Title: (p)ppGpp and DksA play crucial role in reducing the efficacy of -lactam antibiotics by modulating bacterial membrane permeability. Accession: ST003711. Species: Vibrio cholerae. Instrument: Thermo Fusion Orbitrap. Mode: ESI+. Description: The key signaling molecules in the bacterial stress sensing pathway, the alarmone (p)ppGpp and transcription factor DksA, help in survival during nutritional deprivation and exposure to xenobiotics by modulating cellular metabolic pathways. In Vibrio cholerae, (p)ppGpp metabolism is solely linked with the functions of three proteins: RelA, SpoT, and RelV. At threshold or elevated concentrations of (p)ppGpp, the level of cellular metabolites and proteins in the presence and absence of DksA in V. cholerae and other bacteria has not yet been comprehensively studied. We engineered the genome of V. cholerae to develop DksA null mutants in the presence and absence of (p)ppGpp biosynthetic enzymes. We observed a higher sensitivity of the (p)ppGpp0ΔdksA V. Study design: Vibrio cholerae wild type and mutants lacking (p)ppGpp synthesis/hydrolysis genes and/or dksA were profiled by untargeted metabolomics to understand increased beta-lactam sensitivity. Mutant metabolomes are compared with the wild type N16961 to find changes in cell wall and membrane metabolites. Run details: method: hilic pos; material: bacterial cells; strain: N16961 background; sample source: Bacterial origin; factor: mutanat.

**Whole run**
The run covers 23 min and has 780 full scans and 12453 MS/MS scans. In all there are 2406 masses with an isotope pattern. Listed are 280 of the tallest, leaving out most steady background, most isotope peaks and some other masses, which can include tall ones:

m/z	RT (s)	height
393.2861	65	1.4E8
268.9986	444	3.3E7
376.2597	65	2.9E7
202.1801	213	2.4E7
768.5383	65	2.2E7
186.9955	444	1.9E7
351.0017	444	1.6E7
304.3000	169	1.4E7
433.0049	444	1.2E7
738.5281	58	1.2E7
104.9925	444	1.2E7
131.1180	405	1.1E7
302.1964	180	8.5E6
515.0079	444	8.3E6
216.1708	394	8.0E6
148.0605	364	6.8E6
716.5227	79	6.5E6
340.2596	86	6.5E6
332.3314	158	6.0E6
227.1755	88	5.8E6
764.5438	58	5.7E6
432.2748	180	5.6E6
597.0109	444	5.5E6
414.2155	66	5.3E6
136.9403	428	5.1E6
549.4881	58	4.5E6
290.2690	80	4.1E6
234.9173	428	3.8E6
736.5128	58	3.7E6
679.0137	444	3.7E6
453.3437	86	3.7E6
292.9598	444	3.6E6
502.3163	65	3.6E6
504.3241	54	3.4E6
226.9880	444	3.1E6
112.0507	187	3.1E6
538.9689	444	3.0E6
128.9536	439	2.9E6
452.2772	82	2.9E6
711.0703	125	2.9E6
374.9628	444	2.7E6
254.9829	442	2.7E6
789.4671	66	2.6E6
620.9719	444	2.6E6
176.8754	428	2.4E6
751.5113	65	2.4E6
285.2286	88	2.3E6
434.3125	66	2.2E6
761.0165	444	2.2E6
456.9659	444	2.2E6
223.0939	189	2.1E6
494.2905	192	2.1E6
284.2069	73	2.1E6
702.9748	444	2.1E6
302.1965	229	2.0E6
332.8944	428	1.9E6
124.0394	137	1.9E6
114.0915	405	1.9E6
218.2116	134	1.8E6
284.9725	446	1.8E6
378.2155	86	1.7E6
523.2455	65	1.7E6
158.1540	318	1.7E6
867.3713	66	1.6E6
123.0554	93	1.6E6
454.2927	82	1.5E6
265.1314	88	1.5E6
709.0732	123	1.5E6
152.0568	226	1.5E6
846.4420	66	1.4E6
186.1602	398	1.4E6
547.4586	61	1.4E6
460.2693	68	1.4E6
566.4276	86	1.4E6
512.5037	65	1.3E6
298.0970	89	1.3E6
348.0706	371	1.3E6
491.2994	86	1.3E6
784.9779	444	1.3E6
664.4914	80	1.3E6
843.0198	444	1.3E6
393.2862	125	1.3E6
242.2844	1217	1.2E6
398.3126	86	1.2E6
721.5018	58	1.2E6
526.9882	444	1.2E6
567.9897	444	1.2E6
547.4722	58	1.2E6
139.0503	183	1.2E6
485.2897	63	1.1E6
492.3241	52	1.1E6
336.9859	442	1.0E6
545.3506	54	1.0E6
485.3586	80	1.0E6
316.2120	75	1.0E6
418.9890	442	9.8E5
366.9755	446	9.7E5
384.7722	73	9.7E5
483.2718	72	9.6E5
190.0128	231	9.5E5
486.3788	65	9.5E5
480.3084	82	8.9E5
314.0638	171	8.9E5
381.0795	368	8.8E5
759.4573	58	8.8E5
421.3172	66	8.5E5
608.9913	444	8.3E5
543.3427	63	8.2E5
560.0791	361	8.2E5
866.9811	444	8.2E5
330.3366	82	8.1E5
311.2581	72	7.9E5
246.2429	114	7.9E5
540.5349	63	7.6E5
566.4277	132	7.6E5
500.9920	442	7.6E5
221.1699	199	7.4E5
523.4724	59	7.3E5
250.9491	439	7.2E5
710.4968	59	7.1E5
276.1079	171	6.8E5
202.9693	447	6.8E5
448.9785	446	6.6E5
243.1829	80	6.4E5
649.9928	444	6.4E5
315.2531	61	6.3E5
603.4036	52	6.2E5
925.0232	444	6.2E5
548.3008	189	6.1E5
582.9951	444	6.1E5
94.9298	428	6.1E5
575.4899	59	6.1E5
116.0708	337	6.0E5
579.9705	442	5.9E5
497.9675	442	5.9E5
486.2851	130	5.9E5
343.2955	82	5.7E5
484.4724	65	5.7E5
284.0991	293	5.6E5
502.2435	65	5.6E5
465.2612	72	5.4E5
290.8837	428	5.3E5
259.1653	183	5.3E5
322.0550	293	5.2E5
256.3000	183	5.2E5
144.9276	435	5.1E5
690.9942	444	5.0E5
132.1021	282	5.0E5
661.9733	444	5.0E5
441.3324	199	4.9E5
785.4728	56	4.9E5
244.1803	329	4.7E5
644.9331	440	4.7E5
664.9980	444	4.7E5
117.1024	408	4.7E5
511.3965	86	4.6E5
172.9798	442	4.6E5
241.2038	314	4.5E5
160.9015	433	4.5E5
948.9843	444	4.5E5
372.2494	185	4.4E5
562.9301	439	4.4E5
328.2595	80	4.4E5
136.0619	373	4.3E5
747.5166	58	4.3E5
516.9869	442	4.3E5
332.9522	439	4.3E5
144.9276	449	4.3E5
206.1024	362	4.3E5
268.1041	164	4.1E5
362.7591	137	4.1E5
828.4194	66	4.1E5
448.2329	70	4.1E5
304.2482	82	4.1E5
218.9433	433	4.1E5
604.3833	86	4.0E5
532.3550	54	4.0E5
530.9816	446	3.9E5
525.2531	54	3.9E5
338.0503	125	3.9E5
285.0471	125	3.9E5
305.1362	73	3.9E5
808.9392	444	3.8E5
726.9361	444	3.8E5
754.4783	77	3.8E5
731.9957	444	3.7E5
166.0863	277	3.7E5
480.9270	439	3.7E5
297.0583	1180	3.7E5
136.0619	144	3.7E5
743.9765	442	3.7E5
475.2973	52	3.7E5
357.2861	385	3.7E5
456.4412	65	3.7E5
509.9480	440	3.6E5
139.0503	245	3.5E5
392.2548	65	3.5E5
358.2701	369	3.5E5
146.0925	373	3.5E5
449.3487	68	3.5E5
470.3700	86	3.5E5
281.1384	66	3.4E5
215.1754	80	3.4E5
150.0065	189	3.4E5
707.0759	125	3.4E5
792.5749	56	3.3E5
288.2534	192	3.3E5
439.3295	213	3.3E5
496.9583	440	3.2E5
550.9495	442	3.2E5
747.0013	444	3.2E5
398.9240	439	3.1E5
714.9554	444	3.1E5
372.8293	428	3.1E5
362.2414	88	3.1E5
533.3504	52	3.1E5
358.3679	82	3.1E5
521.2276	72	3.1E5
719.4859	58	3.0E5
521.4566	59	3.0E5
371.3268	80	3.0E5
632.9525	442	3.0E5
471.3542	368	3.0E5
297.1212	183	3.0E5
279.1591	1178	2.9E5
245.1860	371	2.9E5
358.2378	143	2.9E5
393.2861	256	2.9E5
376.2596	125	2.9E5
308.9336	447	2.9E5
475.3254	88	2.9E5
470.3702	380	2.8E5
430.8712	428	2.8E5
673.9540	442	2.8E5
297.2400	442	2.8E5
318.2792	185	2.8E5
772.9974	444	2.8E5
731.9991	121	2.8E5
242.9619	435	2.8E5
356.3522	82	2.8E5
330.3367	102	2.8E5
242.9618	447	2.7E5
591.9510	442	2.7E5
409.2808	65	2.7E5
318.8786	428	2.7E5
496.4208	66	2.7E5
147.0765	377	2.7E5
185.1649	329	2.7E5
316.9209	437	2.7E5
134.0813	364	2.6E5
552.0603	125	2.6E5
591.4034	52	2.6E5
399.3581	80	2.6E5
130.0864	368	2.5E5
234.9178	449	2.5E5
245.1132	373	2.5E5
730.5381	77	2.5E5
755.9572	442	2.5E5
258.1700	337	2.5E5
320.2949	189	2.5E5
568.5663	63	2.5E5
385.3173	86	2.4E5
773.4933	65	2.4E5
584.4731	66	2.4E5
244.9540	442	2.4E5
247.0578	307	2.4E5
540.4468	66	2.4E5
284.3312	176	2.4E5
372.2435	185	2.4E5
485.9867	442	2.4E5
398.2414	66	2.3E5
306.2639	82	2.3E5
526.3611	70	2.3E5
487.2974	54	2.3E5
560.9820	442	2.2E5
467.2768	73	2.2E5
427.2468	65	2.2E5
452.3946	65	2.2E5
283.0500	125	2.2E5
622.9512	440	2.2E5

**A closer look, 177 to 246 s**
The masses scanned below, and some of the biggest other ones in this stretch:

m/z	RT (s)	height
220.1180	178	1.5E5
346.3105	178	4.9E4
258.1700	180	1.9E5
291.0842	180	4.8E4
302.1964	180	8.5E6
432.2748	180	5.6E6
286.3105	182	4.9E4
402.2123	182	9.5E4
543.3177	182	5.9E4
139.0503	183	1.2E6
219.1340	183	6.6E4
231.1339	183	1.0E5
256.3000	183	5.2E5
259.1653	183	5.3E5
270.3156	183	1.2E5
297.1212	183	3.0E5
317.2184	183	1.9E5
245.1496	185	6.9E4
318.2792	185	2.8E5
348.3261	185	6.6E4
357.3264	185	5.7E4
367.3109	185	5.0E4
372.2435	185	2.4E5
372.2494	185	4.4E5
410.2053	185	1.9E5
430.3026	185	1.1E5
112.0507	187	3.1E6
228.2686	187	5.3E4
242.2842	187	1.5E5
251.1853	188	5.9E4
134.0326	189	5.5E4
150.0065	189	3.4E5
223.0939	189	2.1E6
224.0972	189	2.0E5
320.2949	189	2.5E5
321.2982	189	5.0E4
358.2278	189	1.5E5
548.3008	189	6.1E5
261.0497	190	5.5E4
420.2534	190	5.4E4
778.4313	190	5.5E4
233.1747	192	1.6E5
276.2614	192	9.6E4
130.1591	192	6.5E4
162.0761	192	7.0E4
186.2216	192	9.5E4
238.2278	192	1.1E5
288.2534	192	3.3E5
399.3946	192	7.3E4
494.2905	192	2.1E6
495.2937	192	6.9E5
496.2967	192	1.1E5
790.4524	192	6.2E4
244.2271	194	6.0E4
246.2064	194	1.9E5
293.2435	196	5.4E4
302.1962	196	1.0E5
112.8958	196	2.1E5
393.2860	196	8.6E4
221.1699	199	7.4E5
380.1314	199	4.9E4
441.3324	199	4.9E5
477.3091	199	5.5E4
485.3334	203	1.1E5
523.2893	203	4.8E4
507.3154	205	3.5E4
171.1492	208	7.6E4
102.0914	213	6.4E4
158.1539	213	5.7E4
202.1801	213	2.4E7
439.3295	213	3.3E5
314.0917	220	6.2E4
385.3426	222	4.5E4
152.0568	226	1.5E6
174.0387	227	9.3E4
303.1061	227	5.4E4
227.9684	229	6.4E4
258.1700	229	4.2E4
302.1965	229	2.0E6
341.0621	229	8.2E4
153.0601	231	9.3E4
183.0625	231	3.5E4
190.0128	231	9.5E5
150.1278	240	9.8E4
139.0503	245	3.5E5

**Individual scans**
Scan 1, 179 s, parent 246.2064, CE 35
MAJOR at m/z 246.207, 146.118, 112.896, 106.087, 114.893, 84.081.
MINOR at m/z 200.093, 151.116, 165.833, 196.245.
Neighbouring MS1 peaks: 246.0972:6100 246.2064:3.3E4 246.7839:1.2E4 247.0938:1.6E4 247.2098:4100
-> Likely formula C13H27NO3 ([M+H]+, ion C13H28NO3+).

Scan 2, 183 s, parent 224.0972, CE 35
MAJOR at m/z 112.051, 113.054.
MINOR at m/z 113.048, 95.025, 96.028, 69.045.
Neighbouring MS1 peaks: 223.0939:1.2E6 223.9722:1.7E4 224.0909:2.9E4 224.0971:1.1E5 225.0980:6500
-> The ion is C8H11N6O2+. What was isolated is the M+1 isotope of that ion. (p = 0.98)

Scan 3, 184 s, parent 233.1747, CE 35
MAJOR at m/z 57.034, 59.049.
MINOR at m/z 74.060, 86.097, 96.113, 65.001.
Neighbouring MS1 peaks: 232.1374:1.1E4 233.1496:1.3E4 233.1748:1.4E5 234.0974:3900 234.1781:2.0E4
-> The ion is C12H25O4+. A better scan would help confirm this. (p = 0.95).
Peak formulas, by exact mass:
- m/z 57.034 C3H5O+
- m/z 59.049 C3H7O+

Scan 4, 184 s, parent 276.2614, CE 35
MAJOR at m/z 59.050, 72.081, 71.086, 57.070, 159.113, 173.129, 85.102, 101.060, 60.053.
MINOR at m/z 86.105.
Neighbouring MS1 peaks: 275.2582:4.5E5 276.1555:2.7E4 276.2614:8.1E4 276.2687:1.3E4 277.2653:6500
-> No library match. Formula: undetermined.

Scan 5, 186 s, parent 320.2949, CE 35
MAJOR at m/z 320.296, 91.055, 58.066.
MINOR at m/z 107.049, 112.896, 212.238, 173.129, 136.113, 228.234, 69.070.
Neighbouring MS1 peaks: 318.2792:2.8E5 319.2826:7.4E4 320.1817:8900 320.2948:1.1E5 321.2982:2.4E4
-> The ion is C21H38NO+. (p = 0.99).
Peak formulas, by exact mass:
- m/z 58.066 C3H8N+
- m/z 69.070 C5H9+
- m/z 91.055 C7H7+
- m/z 107.049 C7H7O+
- m/z 136.113 C9H14N+
- m/z 212.238 C14H30N+
- m/z 228.234 C14H30NO+
- m/z 320.296 C21H38NO+ (precursor)
Structure candidates for C21H38NO [M]+, most likely first:
- benzyl-(12-hydroxydodecyl)-dimethylazanium, C[N+](C)(CCCCCCCCCCCCO)Cc1ccccc1: 0.25
- benzyl-(2-hydroxydodecyl)-dimethylazanium, CCCCCCCCCCC(O)C[N+](C)(C)Cc1ccccc1: 0.07
- CCCCCCCCCCCC[N+](C)(C)C(O)c1ccccc1 (in silico): 0.04
- not listed: 0.64

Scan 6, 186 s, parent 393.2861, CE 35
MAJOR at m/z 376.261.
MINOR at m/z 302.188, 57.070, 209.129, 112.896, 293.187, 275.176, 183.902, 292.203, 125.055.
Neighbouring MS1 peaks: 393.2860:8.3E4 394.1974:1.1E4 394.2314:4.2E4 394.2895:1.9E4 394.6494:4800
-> [M+NH4]+ of C21H33N3O3; a weak lead is CC(C)(C)C(=O)Nc1cc(NC(=O)C(C)(C)C)cc(NC(=O)C(C)(C)C)c1 or something close to it. (p = 0.51).
Peak formulas, by exact mass:
- m/z 57.070 C4H9+
- m/z 209.129 C11H17N2O2+
- m/z 376.261 C21H34N3O3+
Structure candidates for C21H33N3O3 [M+NH4]+, most likely first:
- CC(C)(C)C(=O)Nc1cc(NC(=O)C(C)(C)C)cc(NC(=O)C(C)(C)C)c1: 0.36
- not listed: 0.64

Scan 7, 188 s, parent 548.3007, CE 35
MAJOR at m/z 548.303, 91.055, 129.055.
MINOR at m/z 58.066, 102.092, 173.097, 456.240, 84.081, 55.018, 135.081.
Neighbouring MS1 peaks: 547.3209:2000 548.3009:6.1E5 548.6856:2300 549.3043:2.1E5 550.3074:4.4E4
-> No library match. Formula candidates: C33H42NO6+, score 0.82; C25H46N3O8S+, score 0.11. If C33H42NO6+: fragment formulas: 456.240 C26H34NO6+, 173.097 C12H13O+, 135.081 C9H11O+, 129.055 C6H9O3+, 102.092 C5H12NO+, 91.055 C7H7+, 84.081 C5H10N+, 58.066 C3H8N+, 55.018 C3H3O+.

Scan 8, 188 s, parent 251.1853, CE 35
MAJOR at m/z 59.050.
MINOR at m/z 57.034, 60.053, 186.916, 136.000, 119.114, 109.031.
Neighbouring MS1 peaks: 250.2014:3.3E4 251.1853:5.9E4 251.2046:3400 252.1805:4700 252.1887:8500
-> [M+H]+ of C12H26O5; a weak lead is Tetrapropylene glycol, CC(O)COC(C)COC(C)COC(C)CO or something close to it. (p = 0.51).
Peak formulas, by exact mass:
- m/z 57.034 C3H5O+
- m/z 59.050 C3H7O+
Structure candidates for C12H26O5 [M+H]+, most likely first:
- Tetrapropylene glycol, CC(O)COC(C)COC(C)COC(C)CO: 0.31
- CC(O)COC(C)COCC(C)OCC(C)O: 0.05
- 1-[2-[2-(2-hydroxypropoxy)propoxy]propoxy]propan-2-ol, CC(O)COCC(C)OCC(C)OCC(C)O: 0.05
- CC(O)COCC(C)OC(C)COCC(C)O: 0.05
- not listed: 0.54

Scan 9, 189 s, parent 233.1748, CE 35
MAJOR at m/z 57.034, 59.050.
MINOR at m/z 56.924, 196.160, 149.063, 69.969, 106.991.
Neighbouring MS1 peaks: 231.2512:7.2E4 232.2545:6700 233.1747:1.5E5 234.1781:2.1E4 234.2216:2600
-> Ion formula probably C12H25O4+. (p = 0.89).
Peak formulas, by exact mass:
- m/z 57.034 C3H5O+
- m/z 59.050 C3H7O+
Structure candidates, most likely first:
- Tetrapropylene glycol, CC(O)COC(C)COC(C)COC(C)CO as [M+H-H2O]+: 0.13
- 3-[3-(3-prop-2-enoxypropoxy)propoxy]propan-1-ol, C=CCOCCCOCCCOCCCO as [M+H]+: 0.05
- not listed: 0.82

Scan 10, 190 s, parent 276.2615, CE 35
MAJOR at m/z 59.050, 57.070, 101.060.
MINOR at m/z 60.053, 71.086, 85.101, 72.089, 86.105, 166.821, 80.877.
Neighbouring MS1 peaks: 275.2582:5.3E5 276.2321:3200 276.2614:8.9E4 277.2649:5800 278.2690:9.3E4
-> Likely formula C16H34O3 ([M+H]+, ion C16H35O3+). What was isolated is the M+1 isotope of that ion. (p = 0.90)

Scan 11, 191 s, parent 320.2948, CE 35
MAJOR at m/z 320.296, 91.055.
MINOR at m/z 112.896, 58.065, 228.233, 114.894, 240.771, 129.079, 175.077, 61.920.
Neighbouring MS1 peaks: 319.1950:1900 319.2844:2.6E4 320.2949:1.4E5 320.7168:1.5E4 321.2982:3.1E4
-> Likely formula C21H38NO ([M]+, ion C21H38NO+). A better scan would help confirm this. (p = 0.88).
Peak formulas, by exact mass:
- m/z 58.065 C3H8N+
- m/z 91.055 C7H7+
- m/z 228.233 C14H30NO+
- m/z 320.296 C21H38NO+ (precursor)
Structure candidates for C21H38NO [M]+, most likely first:
- benzyl-(12-hydroxydodecyl)-dimethylazanium, C[N+](C)(CCCCCCCCCCCCO)Cc1ccccc1: 0.43
- benzyl-(2-hydroxydodecyl)-dimethylazanium, CCCCCCCCCCC(O)C[N+](C)(C)Cc1ccccc1: 0.11
- benzyl-(11-hydroxydodecyl)-dimethylazanium, CC(O)CCCCCCCCCC[N+](C)(C)Cc1ccccc1: 0.09
- not listed: 0.37

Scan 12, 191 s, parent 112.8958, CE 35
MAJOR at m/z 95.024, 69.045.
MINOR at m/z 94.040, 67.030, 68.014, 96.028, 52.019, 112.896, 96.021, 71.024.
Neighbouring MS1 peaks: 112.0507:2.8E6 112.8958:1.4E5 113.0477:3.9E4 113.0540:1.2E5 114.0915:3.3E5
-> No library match. Formula: undetermined. The spectrum may be mixed.

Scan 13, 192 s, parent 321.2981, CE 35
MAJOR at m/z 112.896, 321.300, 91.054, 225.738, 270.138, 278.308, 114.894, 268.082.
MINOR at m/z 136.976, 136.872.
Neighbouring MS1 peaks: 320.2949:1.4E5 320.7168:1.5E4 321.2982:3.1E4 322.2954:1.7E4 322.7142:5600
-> Ion formula probably C21H38NO+. What was isolated is the M+1 isotope of that ion.

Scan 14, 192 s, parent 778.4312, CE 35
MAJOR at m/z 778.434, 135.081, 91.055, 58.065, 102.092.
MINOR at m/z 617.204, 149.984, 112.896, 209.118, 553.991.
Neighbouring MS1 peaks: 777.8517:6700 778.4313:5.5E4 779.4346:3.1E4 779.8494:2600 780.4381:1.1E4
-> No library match. Formula: undetermined.

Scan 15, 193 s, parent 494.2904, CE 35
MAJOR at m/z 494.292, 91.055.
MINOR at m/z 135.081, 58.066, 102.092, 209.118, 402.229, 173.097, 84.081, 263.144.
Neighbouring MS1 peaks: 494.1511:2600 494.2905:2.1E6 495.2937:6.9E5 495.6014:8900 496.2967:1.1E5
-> Ion formula probably C30H40NO5+. (p = 0.73).
Peak formulas, by exact mass:
- m/z 58.066 C3H8N+
- m/z 84.081 C5H10N+
- m/z 91.055 C7H7+
- m/z 102.092 C5H12NO+
- m/z 135.081 C9H11O+
- m/z 173.097 C12H13O+
- m/z 209.118 C12H17O3+
- m/z 402.229 C23H32NO5+
- m/z 494.292 C30H40NO5+ (precursor)

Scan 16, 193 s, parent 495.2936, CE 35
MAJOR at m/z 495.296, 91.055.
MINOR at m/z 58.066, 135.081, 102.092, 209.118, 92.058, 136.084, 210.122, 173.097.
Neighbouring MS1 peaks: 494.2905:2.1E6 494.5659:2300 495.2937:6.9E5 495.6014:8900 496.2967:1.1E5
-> Ion formula probably C30H40NO5+. What was isolated is the M+1 isotope of that ion. (p = 0.72)

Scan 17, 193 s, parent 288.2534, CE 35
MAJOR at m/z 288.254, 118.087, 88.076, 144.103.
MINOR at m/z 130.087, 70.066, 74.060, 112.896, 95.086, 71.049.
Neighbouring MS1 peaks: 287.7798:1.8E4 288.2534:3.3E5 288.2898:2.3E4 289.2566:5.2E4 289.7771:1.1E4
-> Likely formula C16H33NO3 ([M+H]+, ion C16H34NO3+). (p = 0.90).
Peak formulas, by exact mass:
- m/z 70.066 C4H8N+
- m/z 71.049 C4H7O+
- m/z 74.060 C3H8NO+
- m/z 88.076 C4H10NO+
- m/z 95.086 C7H11+
- m/z 118.087 C5H12NO2+
- m/z 130.087 C6H12NO2+
- m/z 144.103 C7H14NO2+
- m/z 288.254 C16H34NO3+ (precursor)

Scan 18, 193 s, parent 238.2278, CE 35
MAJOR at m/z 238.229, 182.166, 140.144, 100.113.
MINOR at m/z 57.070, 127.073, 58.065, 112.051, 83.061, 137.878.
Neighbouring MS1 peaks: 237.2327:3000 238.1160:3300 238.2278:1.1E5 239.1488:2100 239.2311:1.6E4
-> The ion is C14H28N3+. (p = 0.98).
Peak formulas, by exact mass:
- m/z 57.070 C4H9+
- m/z 58.065 C3H8N+
- m/z 83.061 C4H7N2+
- m/z 100.113 C6H14N+
- m/z 140.144 C9H18N+
- m/z 182.166 C10H20N3+
- m/z 238.229 C14H28N3+ (precursor)

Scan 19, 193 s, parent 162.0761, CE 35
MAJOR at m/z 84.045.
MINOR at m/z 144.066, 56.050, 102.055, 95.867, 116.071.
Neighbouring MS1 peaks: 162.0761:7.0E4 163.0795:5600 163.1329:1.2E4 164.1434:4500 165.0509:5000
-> The ion is C6H12NO4+. (p = 1.00). Likely class: Carboxylic acids and derivatives.
Peak formulas, by exact mass:
- m/z 56.050 C3H6N+
- m/z 84.045 C4H6NO+
- m/z 102.055 C4H8NO2+
- m/z 144.066 C6H10NO3+

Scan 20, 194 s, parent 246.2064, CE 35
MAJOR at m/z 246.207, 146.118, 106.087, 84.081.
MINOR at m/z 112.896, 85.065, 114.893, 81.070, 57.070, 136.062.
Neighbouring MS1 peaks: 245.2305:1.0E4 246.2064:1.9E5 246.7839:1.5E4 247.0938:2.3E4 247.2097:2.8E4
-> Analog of 4-Hydroxy-1-(2-hydroxyethyl)-2,2,6,6-tetramethylpiperidine (CC1(C)CC(O)CC(C)(C)N1CCO); mass difference +44.0262, +C2H4O. Ion C13H28NO3+, neutral C13H27NO3. The link is tentative.
Peak formulas, by exact mass:
- m/z 57.070 C4H9+
- m/z 81.070 C6H9+
- m/z 84.081 C5H10N+
- m/z 85.065 C5H9O+
- m/z 106.087 C4H12NO2+
- m/z 146.118 C7H16NO2+
- m/z 246.207 C13H28NO3+ (precursor)

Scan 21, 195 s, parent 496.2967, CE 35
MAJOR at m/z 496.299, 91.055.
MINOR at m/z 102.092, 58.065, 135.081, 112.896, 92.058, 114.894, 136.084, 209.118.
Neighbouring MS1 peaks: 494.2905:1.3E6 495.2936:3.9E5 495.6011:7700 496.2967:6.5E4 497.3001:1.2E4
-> Ion formula probably C30H40NO5+. What was isolated is the M+2 isotope of that ion. (p = 0.59)

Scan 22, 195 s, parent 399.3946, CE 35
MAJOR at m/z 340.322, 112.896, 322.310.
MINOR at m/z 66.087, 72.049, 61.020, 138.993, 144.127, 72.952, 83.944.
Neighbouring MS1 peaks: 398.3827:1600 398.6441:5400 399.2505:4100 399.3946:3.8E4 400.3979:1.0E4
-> Ion formula probably C24H51N2O2+.

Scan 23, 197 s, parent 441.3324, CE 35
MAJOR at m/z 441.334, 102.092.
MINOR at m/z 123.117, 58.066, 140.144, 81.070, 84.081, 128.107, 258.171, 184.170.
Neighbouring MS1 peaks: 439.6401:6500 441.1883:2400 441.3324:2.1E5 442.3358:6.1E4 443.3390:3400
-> The ion is C24H45N2O5+. (p = 0.97).
Peak formulas, by exact mass:
- m/z 58.066 C3H8N+
- m/z 81.070 C6H9+
- m/z 84.081 C5H10N+
- m/z 102.092 C5H12NO+
- m/z 123.117 C9H15+
- m/z 140.144 C9H18N+
- m/z 441.334 C24H45N2O5+ (precursor)

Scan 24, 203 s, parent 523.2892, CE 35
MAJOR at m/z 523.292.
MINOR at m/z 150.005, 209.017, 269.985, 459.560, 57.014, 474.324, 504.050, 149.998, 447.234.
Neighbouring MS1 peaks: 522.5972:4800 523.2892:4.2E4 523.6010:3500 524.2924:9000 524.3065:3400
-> The ion is C24H44KN4O6+. Another ion of the same compound would help confirm this.

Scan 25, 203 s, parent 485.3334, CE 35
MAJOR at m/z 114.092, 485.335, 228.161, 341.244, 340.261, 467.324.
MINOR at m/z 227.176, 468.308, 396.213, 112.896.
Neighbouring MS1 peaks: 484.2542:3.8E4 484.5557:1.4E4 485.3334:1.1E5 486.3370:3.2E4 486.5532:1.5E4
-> Elutes with scan 24, and together they fit one molecule, C24H44N4O6, as [M+K]+ there and [M+H]+ here. The ion is then C24H45N4O6+.
Peak formulas, by exact mass:
- m/z 114.092 C6H12NO+
- m/z 227.176 C12H23N2O2+
- m/z 228.161 C12H22NO3+
- m/z 340.261 C18H34N3O3+
- m/z 341.244 C18H33N2O4+
- m/z 467.324 C24H43N4O5+
- m/z 468.308 C24H42N3O6+
- m/z 485.335 C24H45N4O6+ (precursor)

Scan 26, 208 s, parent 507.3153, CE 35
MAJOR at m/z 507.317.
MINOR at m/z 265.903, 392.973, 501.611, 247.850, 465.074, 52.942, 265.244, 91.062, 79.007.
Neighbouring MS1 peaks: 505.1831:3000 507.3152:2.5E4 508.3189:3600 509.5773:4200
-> Elutes with scan 25, and together they fit one molecule, C24H44N4O6, as [M+H]+ there and [M+Na]+ here. So this ion is probably C24H44N4NaO6+.

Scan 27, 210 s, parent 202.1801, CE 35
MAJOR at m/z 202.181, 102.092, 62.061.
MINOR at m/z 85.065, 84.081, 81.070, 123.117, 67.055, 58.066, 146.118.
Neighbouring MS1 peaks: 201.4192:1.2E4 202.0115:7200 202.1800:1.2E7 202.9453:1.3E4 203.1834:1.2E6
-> [M+H]+ of 4-Hydroxy-1-(2-hydroxyethyl)-2,2,6,6-tetramethylpiperidine (C11H23NO2); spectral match. CC1(C)CC(O)CC(C)(C)N1CCO.
Peak formulas, by exact mass:
- m/z 62.061 C2H8NO+
- m/z 67.055 C5H7+
- m/z 81.070 C6H9+
- m/z 84.081 C5H10N+ tetrahydropyridinium (piperidine type)
- m/z 85.065 C5H9O+
- m/z 102.092 C5H12NO+
- m/z 123.117 C9H15+
- m/z 202.181 C11H24NO2+ (precursor)

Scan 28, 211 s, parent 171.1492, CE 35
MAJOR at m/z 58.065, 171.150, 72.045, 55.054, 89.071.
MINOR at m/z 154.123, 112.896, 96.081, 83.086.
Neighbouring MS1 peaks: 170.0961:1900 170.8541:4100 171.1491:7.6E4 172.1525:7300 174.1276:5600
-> Likely formula C9H18N2O ([M+H]+, ion C9H19N2O+). (p = 0.82).
Peak formulas, by exact mass:
- m/z 55.054 C4H7+
- m/z 58.065 C3H8N+
- m/z 72.045 C3H6NO+
- m/z 83.086 C6H11+
- m/z 89.071 C3H9N2O+
- m/z 96.081 C6H10N+
- m/z 154.123 C9H16NO+
- m/z 171.150 C9H19N2O+ (precursor)
Structure candidates for C9H18N2O [M+H]+, most likely first:
- CC1(C)CC(=NO)CC(C)(C)N1: 0.10
- not listed: 0.90

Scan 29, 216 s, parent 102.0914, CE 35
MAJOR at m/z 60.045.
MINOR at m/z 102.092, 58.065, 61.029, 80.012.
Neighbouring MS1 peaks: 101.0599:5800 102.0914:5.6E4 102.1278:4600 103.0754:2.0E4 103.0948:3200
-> Elutes with scan 27, which has this ion among its fragments, so it may be a piece formed before the scan. Going by this scan only: The ion is C5H12NO+. Possibly formed in the source. (p = 1.00).
Peak formulas, by exact mass:
- m/z 58.065 C3H8N+
- m/z 60.045 C2H6NO+
- m/z 102.092 C5H12NO+ (precursor)

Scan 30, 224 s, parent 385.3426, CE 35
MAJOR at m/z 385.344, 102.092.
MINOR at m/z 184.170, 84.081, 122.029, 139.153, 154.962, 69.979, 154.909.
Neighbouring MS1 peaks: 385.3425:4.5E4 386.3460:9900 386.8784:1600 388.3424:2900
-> Likely formula C22H44N2O3 ([M+H]+, ion C22H45N2O3+). (p = 0.90).
Peak formulas, by exact mass:
- m/z 84.081 C5H10N+
- m/z 102.092 C5H12NO+
- m/z 184.170 C11H22NO+
- m/z 385.344 C22H45N2O3+ (precursor)

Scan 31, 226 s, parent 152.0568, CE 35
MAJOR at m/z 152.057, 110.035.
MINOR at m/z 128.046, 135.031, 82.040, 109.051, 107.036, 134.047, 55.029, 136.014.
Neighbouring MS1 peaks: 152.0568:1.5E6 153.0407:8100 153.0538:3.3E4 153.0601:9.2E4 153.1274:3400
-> C5H5N5O, seen as [M+H]+. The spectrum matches guanine, Nc1nc2nc[nH]c2c(=O)[nH]1 (MSI level 2).
Peak formulas, by exact mass:
- m/z 109.051 C4H5N4+
- m/z 110.035 C4H4N3O+
- m/z 134.047 C5H4N5+
- m/z 135.031 C5H3N4O+
- m/z 152.057 C5H6N5O+ (precursor)

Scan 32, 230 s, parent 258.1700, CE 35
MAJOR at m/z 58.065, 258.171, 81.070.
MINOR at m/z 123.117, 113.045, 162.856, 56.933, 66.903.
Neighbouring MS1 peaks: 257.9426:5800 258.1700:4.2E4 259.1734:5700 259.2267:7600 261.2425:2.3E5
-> Likely formula C13H23NO4 ([M+H]+, ion C13H24NO4+). (p = 0.96).
Peak formulas, by exact mass:
- m/z 58.065 C3H8N+
- m/z 81.070 C6H9+
- m/z 123.117 C9H15+
- m/z 258.171 C13H24NO4+ (precursor)
Structure candidates for C13H23NO4 [M+H]+, most likely first:
- 4-oxo-4-(2,2,6,6-tetramethylpiperidin-4-yl)oxybutanoic acid, CC1(C)CC(OC(=O)CCC(=O)O)CC(C)(C)N1: 0.22
- COC(=O)CC(=O)OC1CC(C)(C)NC(C)(C)C1: 0.07
- not listed: 0.71

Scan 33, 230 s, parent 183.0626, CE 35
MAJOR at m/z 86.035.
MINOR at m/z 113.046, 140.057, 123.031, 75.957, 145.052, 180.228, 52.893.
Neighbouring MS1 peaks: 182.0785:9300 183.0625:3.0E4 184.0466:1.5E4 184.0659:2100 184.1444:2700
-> Likely formula C5H6N6O2 ([M+H]+, ion C5H7N6O2+). (p = 0.92).
Peak formulas, by exact mass:
- m/z 123.031 C4H3N4O+

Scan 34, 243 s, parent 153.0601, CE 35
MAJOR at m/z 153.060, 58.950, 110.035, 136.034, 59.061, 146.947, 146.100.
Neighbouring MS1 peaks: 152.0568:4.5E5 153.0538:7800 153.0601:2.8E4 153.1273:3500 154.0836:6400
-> The ion is C5H6N5O+. What was isolated is the M+1 isotope of that ion.

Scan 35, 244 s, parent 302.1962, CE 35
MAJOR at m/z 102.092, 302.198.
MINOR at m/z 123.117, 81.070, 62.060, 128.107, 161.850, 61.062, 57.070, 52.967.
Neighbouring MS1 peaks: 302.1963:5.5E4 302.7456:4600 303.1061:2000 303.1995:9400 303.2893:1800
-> Tentatively CC1(C)CC(OC(=O)CCC(=O)O)CC(C)(C)N1CCO (C15H27NO5, [M+H]+). (p = 0.63).
Peak formulas, by exact mass:
- m/z 57.070 C4H9+
- m/z 62.060 C2H8NO+
- m/z 81.070 C6H9+
- m/z 102.092 C5H12NO+
- m/z 123.117 C9H15+
- m/z 128.107 C7H14NO+
- m/z 302.198 C15H28NO5+ (precursor)
Structure candidates for C15H27NO5 [M+H]+, most likely first:
- CC1(C)CC(OC(=O)CCC(=O)O)CC(C)(C)N1CCO: 0.63
- CC1(C)CC(O)CC(C)(C)N1CCOC(=O)CCC(=O)O: 0.05
- CCON1C(C)(C)CC(OC(=O)CCC(=O)O)CC1(C)C: 0.04
- CC(O)N1C(C)(C)CC(OC(=O)CCC(=O)O)CC1(C)C: 0.03
- not listed: 0.25

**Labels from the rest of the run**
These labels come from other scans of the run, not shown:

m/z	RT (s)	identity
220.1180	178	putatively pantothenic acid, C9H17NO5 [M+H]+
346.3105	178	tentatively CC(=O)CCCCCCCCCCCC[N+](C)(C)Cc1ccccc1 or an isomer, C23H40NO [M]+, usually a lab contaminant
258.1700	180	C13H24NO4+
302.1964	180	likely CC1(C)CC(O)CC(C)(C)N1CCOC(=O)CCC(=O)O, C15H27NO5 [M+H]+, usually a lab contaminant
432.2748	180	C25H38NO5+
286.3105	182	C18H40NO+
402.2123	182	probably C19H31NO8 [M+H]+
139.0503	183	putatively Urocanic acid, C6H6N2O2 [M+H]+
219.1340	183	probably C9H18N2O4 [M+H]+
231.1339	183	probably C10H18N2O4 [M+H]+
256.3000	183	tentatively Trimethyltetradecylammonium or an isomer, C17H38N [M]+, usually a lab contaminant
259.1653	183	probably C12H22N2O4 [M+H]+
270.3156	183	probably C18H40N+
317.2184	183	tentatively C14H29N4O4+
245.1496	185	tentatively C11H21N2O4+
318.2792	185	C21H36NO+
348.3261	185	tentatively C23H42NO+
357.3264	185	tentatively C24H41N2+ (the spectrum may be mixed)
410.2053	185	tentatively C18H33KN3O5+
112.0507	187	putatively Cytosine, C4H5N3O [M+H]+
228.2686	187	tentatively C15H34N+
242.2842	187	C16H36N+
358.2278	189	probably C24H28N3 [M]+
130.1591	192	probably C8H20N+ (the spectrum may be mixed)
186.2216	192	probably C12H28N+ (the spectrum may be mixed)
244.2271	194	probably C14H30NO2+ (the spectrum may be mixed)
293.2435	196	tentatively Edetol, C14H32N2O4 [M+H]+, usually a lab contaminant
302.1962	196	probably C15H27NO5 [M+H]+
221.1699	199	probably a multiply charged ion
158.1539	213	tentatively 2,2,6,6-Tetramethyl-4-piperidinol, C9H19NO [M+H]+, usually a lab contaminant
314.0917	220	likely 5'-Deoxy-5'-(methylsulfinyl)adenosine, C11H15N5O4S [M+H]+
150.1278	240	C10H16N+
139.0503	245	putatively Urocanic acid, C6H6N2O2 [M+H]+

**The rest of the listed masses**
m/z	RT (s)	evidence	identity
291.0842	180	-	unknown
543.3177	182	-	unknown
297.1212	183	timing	probably [M+K]+ of the molecule that gives 259.1653 (C12H22N2O4)
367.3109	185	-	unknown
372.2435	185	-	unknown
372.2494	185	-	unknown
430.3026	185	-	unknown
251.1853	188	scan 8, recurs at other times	tentatively Tetrapropylene glycol or an isomer, C12H26O5 [M+H]+, usually a lab contaminant (perhaps background, or a peak's tail)
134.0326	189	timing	probably [M+Na]+ of the molecule that gives 112.0507 (putatively Cytosine)
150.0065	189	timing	probably [M+K]+ of the molecule that gives 112.0507 (putatively Cytosine)
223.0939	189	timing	probably [2M+H]+ of the molecule that gives 112.0507 (putatively Cytosine)
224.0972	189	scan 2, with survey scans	probably an isotope peak of 223.0939
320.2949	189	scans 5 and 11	probably C21H38NO [M]+
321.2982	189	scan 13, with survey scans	probably an isotope peak of 320.2949
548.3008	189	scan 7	unknown
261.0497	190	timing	probably [2M+K]+ of the molecule that gives 112.0507 (putatively Cytosine)
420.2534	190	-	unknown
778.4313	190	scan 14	unknown
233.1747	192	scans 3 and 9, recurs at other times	probably C12H25O4+ (perhaps background, or a peak's tail)
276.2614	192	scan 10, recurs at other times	perhaps an isotope peak of C16H35O3+ (perhaps background, or a peak's tail)
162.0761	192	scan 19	C6H12NO4+
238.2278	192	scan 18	C14H28N3+
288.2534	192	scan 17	probably C16H33NO3 [M+H]+
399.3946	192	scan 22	tentatively C24H51N2O2+
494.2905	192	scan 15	tentatively C30H40NO5+
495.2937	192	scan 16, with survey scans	probably an isotope peak of 494.2905
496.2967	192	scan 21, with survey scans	probably an isotope peak of 494.2905
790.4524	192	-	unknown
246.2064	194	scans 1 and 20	probably C13H27NO3 [M+H]+
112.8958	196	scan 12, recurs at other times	unknown (perhaps background, or a peak's tail)
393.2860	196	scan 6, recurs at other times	tentatively CC(C)(C)C(=O)Nc1cc(NC(=O)C(C)(C)C)cc(NC(=O)C(C)(C)C)c1 or an isomer, C21H33N3O3 [M+NH4]+, usually a lab contaminant (perhaps background, or a peak's tail)
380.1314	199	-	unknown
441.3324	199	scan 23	C24H45N2O5+
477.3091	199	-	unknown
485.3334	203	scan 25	probably C24H44N4O6 [M+H]+
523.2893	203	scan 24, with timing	probably [M+K]+ of the molecule that gives 485.3334 (C24H44N4O6)
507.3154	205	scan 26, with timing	probably [M+Na]+ of the molecule that gives 485.3334 (C24H44N4O6)
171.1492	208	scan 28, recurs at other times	probably C9H18N2O [M+H]+ (perhaps background, or a peak's tail)
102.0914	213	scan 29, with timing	C5H12NO+, probably an in-source fragment of the molecule that gives 202.1801 (C11H23NO2), usually a lab contaminant
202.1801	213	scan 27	putatively 4-Hydroxy-1-(2-hydroxyethyl)-2,2,6,6-tetramethylpiperidine, C11H23NO2 [M+H]+, usually a lab contaminant
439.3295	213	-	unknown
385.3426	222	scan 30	probably C22H44N2O3 [M+H]+
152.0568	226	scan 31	putatively guanine, C5H5N5O [M+H]+
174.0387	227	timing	probably [M+Na]+ of the molecule that gives 152.0568 (putatively guanine)
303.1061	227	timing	probably [2M+H]+ of the molecule that gives 152.0568 (putatively guanine)
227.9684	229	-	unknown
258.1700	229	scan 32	probably C13H23NO4 [M+H]+
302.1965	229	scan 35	tentatively CC1(C)CC(OC(=O)CCC(=O)O)CC(C)(C)N1CCO, C15H27NO5 [M+H]+, usually a lab contaminant
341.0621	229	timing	probably [2M+K]+ of the molecule that gives 152.0568 (putatively guanine)
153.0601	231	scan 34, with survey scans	probably an isotope peak of 152.0568
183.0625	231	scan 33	probably C5H6N6O2 [M+H]+
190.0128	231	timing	probably [M+K]+ of the molecule that gives 152.0568 (putatively guanine)

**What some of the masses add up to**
- At 183 s, 2 masses probably come from one molecule, C12H22N2O4: 259.1653 [M+H]+ and 297.1212 [M+K]+.
- At 187 s, 5 masses probably come from one molecule, putatively Cytosine (C4H5N3O): 112.0507 [M+H]+, 134.0326 [M+Na]+, 150.0065 [M+K]+, 223.0939 [2M+H]+ and 261.0497 [2M+K]+.
- At 203 s, 3 masses probably come from one molecule, C24H44N4O6: 485.3334 [M+H]+, 507.3154 [M+Na]+ and 523.2893 [M+K]+.
- At 213 s, 2 masses probably come from one molecule, putatively 4-Hydroxy-1-(2-hydroxyethyl)-2,2,6,6-tetramethylpiperidine (C11H23NO2), usually a lab contaminant: 202.1801 [M+H]+ and 102.0914 fragment.
- At 226 s, 5 masses probably come from one molecule, putatively guanine (C5H5N5O): 152.0568 [M+H]+, 174.0387 [M+Na]+, 190.0128 [M+K]+, 303.1061 [2M+H]+ and 341.0621 [2M+K]+.